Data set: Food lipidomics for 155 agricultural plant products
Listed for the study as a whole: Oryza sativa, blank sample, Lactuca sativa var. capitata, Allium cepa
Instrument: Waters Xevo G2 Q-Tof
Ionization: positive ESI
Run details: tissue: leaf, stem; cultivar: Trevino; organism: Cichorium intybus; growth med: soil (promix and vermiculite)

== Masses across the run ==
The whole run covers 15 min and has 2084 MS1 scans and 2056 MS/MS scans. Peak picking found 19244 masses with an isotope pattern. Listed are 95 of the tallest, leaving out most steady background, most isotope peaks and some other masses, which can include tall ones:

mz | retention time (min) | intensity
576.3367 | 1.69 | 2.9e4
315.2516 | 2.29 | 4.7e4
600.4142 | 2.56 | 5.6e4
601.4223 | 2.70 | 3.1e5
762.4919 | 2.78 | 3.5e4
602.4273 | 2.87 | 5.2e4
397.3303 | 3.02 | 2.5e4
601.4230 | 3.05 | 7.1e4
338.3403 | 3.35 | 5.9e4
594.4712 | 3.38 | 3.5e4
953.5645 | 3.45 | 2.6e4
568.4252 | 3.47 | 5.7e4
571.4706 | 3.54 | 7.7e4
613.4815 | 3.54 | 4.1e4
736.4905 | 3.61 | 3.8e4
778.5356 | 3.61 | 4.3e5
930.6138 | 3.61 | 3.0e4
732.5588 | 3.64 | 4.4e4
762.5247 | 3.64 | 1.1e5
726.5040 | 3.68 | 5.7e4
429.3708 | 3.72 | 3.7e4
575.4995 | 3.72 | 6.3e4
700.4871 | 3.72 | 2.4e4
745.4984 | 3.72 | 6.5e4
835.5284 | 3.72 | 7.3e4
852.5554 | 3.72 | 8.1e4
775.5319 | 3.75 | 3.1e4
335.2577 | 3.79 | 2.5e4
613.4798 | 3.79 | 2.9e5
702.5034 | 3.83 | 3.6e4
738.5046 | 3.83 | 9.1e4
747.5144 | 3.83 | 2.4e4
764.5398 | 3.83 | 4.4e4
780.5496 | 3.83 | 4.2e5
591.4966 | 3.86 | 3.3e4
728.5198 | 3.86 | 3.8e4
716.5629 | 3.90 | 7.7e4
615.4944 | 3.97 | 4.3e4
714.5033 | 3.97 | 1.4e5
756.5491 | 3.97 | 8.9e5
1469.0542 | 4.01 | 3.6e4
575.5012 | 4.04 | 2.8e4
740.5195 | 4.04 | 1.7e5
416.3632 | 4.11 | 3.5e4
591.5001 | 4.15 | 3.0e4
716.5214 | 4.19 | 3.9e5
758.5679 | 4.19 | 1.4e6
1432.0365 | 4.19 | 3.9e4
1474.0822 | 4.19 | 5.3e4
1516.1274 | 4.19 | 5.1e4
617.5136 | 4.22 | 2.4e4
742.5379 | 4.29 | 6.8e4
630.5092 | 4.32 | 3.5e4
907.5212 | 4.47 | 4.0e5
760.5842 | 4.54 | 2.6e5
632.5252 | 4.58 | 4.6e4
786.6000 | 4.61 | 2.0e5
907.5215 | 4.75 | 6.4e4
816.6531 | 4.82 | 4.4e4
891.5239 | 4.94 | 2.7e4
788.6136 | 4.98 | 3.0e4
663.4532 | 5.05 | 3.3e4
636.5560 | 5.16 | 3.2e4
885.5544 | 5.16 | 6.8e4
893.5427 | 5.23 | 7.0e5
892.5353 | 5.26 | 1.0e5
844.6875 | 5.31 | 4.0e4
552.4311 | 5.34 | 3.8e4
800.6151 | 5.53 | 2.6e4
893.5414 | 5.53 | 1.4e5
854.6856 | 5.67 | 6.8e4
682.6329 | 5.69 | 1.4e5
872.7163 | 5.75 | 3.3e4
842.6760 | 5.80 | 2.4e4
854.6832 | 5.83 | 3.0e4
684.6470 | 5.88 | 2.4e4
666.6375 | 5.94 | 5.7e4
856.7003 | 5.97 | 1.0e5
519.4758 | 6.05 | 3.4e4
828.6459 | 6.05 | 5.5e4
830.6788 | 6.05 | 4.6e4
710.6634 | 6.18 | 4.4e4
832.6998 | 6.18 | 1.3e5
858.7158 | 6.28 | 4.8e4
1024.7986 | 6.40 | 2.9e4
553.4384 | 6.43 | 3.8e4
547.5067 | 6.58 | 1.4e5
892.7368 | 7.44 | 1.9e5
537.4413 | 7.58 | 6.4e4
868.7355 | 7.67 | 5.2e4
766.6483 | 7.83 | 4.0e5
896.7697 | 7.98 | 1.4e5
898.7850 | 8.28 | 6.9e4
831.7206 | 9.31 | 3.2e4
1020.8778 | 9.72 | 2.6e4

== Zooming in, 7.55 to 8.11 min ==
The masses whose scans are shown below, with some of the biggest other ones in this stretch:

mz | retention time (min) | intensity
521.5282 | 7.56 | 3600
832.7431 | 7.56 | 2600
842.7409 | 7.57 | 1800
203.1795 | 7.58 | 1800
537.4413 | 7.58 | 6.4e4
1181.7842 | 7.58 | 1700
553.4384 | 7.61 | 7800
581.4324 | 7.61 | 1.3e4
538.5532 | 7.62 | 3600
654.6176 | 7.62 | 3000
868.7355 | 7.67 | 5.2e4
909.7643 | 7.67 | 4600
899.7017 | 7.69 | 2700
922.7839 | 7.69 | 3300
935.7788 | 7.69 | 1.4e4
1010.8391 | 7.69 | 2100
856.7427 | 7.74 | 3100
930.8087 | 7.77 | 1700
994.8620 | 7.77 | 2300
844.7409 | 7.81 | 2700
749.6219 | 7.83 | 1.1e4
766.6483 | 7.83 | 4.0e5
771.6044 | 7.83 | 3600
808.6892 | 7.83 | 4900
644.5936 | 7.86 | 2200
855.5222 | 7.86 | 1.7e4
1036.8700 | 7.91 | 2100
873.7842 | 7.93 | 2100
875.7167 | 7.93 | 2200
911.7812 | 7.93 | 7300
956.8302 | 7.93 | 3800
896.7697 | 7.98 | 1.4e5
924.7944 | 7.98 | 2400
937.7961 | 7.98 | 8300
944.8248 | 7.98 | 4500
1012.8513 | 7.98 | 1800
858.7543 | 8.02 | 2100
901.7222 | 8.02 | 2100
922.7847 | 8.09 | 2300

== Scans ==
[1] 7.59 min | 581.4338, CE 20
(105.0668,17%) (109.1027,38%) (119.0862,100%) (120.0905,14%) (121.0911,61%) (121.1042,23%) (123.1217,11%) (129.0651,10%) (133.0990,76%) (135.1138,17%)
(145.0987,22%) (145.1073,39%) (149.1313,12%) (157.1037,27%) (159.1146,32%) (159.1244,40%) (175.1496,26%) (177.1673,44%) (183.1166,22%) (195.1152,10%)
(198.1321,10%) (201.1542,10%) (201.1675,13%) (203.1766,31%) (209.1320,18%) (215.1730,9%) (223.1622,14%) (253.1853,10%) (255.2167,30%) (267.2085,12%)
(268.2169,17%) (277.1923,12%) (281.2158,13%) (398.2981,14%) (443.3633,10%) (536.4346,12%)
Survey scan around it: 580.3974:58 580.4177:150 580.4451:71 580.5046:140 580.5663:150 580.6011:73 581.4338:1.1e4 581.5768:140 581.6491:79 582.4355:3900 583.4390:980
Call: Best ion formula, uncertain: C41H57O2+. This scan alone may not settle the call. Much of the strong signal is not assigned to this ion.

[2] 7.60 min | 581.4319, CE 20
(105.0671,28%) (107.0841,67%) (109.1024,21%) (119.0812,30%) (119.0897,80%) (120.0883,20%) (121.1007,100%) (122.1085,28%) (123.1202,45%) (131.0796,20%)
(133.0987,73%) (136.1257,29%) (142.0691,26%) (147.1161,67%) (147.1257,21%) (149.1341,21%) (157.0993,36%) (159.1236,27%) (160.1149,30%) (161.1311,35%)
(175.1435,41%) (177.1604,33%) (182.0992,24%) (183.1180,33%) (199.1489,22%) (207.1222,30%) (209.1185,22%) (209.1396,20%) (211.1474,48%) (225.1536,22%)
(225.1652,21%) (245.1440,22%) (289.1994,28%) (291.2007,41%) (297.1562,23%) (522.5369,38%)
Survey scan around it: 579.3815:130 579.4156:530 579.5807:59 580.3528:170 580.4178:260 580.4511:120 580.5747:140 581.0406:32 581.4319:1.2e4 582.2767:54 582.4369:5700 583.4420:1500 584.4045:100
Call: Best ion formula, uncertain: C41H57O2+. This scan alone may not settle the call. Much of the strong signal is not assigned to this ion.

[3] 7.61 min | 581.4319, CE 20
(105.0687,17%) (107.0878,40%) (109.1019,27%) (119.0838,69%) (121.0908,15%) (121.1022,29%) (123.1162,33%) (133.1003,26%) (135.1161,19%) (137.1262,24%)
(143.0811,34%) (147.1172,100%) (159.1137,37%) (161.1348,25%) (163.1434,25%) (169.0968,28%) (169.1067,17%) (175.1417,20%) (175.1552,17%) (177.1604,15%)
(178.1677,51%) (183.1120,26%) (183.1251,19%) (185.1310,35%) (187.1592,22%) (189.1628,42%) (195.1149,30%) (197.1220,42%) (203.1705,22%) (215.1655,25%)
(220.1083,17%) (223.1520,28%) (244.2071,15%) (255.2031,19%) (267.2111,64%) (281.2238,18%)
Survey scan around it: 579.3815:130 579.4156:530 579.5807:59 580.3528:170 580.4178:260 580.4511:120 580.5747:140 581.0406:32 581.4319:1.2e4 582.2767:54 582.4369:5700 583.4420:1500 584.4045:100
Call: Best ion formula, uncertain: C41H57O2+. This scan alone may not settle the call. Much of the strong signal is not assigned to this ion.

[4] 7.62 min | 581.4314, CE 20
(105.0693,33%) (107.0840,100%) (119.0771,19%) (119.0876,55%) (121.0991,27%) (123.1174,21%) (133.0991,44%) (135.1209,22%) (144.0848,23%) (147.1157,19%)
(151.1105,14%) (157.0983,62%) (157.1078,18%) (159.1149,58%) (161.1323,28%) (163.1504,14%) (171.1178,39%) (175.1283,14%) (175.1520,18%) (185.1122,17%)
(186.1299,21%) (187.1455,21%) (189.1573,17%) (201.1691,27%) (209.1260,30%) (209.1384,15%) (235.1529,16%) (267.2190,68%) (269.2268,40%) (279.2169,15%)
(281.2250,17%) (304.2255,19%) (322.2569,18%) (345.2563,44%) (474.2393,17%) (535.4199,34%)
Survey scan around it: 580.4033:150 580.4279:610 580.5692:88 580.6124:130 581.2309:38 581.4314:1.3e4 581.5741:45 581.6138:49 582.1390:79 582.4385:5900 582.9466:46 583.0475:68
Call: Best ion formula, uncertain: C41H57O2+. This scan alone may not settle the call. Much of the strong signal is not assigned to this ion.

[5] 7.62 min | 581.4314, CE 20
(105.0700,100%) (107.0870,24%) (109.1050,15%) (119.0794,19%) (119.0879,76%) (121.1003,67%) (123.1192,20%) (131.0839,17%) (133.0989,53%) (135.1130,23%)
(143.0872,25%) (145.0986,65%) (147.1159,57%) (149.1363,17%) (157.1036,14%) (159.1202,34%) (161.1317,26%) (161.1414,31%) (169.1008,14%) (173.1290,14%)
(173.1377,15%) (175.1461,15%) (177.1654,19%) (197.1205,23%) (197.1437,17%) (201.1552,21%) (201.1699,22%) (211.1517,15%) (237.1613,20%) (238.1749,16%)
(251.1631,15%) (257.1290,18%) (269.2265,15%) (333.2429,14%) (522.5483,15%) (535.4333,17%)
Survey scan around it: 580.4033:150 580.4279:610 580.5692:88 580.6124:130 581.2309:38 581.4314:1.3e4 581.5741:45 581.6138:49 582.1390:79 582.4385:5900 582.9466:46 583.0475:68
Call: Best ion formula, uncertain: C41H57O2+. This scan alone may not settle the call. Much of the strong signal is not assigned to this ion.

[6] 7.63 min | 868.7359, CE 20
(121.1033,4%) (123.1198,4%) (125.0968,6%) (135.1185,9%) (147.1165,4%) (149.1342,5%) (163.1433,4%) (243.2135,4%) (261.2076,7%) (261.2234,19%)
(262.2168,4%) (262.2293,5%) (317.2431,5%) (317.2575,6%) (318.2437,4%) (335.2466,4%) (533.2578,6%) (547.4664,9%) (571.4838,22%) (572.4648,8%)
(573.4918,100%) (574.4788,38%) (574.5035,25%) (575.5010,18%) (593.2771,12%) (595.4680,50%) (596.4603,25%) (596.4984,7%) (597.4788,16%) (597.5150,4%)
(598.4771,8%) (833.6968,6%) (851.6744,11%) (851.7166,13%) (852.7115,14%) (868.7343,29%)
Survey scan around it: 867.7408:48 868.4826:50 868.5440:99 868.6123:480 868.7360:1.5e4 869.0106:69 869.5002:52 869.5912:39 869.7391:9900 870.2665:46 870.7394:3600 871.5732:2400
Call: The ion is C55H98NO6+. This scan alone may not settle the call.
Peaks: 868.7343 = C55H98NO6+ (precursor); 852.7115 = C54H94NO6+ loss of CH4; 851.7166 = C55H95O6+ loss of NH3; 833.6968 = C55H93O5+ loss of H2O + NH3; 597.4788 = C38H63NO4+•; 595.4680 = C39H63O4+; 575.5010 = C37H67O4+; 574.5035 = C33H68NO6+; 573.4918 = C37H65O4+; 572.4648 = C36H62NO4+; 318.2437 = C20H32NO2+; 261.2076 = C14H29O4+; 125.0968 = C8H13O+

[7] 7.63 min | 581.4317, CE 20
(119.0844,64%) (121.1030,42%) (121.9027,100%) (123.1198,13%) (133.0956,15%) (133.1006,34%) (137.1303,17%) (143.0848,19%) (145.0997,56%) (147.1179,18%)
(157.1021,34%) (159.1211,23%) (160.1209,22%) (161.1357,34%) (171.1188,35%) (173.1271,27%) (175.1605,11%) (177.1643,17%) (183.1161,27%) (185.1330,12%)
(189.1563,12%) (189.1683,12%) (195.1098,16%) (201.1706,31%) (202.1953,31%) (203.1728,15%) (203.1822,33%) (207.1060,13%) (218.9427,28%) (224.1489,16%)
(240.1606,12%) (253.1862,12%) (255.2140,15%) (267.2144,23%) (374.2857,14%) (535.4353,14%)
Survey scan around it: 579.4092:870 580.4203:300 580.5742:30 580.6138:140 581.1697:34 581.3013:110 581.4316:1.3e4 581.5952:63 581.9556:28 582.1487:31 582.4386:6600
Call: Best ion formula, uncertain: C41H57O2+. This scan alone may not settle the call. Much of the strong signal is not assigned to this ion.

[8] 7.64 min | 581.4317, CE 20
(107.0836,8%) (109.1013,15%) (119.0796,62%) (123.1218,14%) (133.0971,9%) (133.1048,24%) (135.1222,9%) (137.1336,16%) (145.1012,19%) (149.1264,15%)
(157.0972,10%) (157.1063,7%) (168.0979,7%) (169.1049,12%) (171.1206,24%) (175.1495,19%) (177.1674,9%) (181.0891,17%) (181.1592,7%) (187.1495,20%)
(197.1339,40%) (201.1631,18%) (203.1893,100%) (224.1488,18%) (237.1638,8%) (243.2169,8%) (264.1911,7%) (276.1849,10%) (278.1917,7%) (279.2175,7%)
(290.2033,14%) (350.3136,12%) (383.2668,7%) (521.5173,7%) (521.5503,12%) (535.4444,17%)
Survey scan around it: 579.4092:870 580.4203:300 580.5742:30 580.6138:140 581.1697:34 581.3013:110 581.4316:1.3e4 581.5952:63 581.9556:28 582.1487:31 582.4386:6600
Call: Best ion formula, uncertain: C41H57O2+. This scan alone may not settle the call. Much of the strong signal is not assigned to this ion.

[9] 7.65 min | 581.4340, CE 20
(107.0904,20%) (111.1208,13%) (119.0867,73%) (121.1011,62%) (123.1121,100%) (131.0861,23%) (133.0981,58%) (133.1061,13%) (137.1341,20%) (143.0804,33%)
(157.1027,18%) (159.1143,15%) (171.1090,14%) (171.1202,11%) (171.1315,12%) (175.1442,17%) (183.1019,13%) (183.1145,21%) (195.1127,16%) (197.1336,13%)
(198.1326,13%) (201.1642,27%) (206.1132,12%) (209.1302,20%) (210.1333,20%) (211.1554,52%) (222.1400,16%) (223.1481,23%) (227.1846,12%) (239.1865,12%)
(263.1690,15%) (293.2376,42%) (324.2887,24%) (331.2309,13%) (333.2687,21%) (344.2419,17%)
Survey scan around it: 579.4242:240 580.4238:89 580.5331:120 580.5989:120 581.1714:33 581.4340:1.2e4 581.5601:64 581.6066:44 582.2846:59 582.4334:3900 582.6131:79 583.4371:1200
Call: Best ion formula, uncertain: C41H57O2+. This scan alone may not settle the call. Much of the strong signal is not assigned to this ion.

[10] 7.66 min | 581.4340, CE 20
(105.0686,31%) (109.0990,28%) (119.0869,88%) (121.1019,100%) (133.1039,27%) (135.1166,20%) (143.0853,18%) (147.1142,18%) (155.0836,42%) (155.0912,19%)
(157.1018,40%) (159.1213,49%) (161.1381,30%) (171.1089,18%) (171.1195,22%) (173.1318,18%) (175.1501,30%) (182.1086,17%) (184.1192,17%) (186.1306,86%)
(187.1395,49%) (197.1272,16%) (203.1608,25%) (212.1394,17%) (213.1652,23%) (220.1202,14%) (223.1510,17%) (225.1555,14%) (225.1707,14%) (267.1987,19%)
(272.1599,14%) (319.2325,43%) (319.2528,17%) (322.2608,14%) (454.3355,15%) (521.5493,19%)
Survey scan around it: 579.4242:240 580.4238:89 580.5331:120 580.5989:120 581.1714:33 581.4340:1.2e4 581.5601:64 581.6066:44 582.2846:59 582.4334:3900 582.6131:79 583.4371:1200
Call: Best ion formula, uncertain: C41H57O2+. Much of the strong signal is not assigned to this ion.

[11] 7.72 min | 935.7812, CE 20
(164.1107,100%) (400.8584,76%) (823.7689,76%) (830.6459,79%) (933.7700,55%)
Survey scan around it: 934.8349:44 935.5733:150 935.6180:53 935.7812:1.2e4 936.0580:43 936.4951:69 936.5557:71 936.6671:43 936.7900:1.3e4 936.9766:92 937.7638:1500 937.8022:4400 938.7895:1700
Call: Best ion formula, uncertain: C59H103N2O6+. This ion alone may not settle the call.

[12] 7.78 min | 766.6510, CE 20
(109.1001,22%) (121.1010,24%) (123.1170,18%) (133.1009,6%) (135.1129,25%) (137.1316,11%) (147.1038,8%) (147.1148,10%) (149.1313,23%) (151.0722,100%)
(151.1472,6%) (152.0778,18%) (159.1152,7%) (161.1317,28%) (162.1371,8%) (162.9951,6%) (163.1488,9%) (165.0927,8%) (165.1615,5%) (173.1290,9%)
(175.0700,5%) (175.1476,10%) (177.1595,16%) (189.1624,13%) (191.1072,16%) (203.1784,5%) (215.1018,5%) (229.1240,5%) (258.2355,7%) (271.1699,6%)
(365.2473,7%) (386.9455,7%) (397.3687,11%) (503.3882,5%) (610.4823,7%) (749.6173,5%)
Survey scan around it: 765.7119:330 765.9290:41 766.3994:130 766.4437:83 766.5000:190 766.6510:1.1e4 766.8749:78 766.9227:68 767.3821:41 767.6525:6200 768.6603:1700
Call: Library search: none. Formula: undetermined. Small ions: 163.1488 C12H19+, 133.1009 C10H13+, 123.1170 C9H15+, 121.1010 C9H13+.

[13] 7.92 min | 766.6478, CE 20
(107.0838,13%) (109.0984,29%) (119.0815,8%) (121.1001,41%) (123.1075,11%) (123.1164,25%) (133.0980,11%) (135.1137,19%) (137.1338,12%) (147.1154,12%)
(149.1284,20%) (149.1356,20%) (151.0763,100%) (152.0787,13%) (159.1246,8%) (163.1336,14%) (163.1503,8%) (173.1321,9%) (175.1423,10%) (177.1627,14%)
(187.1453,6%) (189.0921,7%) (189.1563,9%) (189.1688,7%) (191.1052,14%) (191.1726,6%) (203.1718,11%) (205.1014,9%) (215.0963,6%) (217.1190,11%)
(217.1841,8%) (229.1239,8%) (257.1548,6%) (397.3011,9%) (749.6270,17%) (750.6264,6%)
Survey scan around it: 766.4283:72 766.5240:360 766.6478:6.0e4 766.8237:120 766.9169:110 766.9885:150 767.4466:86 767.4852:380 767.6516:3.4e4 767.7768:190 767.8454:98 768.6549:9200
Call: Best ion formula, uncertain: C53H84NO2+. This ion alone may not settle the call.

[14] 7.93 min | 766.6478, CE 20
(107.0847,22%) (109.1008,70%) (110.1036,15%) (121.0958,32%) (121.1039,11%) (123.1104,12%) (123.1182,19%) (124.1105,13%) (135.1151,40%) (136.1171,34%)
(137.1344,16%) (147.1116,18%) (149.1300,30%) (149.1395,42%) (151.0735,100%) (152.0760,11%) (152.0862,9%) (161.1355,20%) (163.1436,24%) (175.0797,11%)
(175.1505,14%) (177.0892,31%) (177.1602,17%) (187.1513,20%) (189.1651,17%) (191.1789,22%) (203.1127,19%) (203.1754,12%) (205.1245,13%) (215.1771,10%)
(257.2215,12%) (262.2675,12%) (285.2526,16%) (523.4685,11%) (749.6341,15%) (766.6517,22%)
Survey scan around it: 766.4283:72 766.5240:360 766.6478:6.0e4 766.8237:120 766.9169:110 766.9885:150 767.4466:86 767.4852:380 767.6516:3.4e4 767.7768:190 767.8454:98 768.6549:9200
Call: Best ion formula, uncertain: C53H84NO2+. This ion alone may not settle the call. Much of the strong signal is not assigned to this ion.

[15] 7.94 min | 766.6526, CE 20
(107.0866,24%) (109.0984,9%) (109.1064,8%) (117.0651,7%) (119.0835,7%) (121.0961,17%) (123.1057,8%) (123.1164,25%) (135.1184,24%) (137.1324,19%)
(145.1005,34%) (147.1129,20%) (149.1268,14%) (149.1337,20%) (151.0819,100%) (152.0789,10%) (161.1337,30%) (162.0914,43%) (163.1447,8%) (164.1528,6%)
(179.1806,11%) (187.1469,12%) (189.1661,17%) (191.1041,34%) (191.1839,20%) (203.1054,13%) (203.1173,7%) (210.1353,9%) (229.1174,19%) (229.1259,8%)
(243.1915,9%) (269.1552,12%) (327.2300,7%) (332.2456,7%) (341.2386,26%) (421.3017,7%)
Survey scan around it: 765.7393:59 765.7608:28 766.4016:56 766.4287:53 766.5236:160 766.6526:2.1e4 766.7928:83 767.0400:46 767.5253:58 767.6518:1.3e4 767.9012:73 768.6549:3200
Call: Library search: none. Formula: undetermined. Small ions: 161.1337 C12H17+, 137.1324 C10H17+, 123.1164 C9H15+, 121.0961 C4H13N2O2+, 117.0651 C4H9N2O2+, 107.0866 C8H11+.

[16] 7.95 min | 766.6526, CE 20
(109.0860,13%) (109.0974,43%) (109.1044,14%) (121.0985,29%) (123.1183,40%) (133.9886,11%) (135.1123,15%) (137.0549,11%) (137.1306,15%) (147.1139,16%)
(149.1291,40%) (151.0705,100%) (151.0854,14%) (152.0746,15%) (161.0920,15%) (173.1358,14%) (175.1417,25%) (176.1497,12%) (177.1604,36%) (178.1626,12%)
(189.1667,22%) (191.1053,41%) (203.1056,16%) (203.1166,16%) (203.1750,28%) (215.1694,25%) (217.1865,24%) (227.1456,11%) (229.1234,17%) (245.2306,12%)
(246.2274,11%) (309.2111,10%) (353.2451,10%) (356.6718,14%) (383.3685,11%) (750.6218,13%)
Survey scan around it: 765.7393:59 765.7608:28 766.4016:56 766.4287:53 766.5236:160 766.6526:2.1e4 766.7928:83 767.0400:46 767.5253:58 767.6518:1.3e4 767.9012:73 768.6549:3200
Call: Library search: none. Formula: undetermined. Small ions: 135.1123 C5H15N2O2+.

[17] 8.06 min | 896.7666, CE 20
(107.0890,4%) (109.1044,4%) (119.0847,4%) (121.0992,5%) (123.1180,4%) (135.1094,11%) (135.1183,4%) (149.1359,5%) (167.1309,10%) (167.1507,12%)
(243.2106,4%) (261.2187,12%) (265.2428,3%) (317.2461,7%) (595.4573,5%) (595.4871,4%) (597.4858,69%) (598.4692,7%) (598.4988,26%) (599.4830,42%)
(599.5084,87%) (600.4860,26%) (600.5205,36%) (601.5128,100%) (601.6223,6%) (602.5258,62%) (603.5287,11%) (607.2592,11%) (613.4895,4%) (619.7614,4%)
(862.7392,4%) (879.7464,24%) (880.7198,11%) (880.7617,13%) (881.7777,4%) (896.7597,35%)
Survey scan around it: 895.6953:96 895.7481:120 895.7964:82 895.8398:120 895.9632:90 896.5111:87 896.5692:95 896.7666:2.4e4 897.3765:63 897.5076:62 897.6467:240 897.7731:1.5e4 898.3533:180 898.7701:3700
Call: The ion is C57H102NO6+.
Peaks: 896.7597 = C57H102NO6+ (precursor); 879.7464 = C57H99O6+ loss of NH3; 602.5258 = C39H70O4+•; 600.5205 = C35H70NO6+; 598.4988 = C39H66O4+•; 597.4858 = C39H65O4+; 317.2461 = C21H33O2+; 243.2106 = C18H27+; 119.0847 = C9H11+

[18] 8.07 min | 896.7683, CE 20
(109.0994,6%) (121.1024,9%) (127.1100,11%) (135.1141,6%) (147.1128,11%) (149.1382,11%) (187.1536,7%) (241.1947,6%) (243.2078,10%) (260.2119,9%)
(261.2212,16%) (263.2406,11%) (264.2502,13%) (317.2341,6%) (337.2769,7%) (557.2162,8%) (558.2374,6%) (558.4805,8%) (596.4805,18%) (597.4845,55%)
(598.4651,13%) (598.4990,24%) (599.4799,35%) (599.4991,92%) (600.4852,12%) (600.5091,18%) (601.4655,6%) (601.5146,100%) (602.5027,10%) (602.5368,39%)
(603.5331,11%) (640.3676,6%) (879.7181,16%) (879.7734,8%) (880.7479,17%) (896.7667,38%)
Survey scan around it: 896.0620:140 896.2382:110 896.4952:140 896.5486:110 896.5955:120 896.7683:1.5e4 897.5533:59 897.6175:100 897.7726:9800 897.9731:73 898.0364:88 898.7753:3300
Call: The ion is C57H102NO6+.

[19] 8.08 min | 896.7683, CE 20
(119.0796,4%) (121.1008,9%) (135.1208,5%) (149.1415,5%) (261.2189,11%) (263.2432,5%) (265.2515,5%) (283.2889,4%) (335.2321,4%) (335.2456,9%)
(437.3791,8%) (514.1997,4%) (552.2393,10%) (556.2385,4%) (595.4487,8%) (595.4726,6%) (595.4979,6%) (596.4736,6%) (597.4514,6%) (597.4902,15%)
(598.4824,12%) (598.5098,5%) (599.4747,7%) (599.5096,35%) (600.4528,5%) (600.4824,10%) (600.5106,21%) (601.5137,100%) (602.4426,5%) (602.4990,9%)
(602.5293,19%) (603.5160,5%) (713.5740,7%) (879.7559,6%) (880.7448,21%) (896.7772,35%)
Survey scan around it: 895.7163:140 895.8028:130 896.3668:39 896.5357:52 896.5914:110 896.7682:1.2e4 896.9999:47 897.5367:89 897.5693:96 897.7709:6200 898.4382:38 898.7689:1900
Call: The ion is C57H102NO6+.
Peaks: 896.7772 = C57H102NO6+ (precursor); 880.7448 = C56H98NO6+ loss of CH4; 713.5740 = C45H77O6+ loss of C12H25N; 602.5293 = C39H70O4+•; 602.4426 = C36H60NO6+; 600.5106 = C39H68O4+•; 598.4824 = C38H64NO4+; 597.4902 = C39H65O4+; 597.4514 = C38H61O5+; 595.4726 = C39H63O4+; 437.3791 = C31H49O+; 265.2515 = C18H33O+; 121.1008 = C9H13+

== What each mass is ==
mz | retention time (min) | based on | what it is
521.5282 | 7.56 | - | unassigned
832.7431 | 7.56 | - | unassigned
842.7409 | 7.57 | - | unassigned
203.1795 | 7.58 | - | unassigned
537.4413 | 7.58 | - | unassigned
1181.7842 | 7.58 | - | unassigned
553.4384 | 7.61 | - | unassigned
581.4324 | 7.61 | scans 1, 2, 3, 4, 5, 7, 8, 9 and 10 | tentatively C41H57O2+ (the spectrum may be mixed)
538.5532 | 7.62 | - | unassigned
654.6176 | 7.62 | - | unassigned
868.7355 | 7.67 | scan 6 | probably C55H98NO6+
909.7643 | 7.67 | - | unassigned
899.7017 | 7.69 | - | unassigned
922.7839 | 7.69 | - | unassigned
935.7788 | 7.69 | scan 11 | tentatively C59H103N2O6+
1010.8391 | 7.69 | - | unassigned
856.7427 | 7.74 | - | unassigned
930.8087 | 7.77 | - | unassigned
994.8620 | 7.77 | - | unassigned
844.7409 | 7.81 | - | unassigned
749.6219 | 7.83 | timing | probably [M+H]+ of the molecule that gives 766.6483 (tentatively C53H80O2)
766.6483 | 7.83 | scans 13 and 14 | tentatively C53H84NO2+, which with 749.6219 and 771.6044 fits [M+NH4]+ of C53H80O2
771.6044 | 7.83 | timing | probably [M+Na]+ of the molecule that gives 766.6483 (tentatively C53H80O2)
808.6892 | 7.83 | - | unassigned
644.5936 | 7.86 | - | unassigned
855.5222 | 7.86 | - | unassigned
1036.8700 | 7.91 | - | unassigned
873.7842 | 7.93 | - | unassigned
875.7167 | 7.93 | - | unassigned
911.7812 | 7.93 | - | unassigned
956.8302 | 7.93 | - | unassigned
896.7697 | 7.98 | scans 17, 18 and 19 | C57H102NO6+
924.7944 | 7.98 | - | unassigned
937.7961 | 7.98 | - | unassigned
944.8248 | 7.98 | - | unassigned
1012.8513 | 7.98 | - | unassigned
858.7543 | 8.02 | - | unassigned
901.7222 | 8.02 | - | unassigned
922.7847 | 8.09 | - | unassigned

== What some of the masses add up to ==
- At 7.83 min, 3 masses probably come from one molecule, C53H80O2: 766.6483 [M+NH4]+, 749.6219 [M+H]+ and 771.6044 [M+Na]+.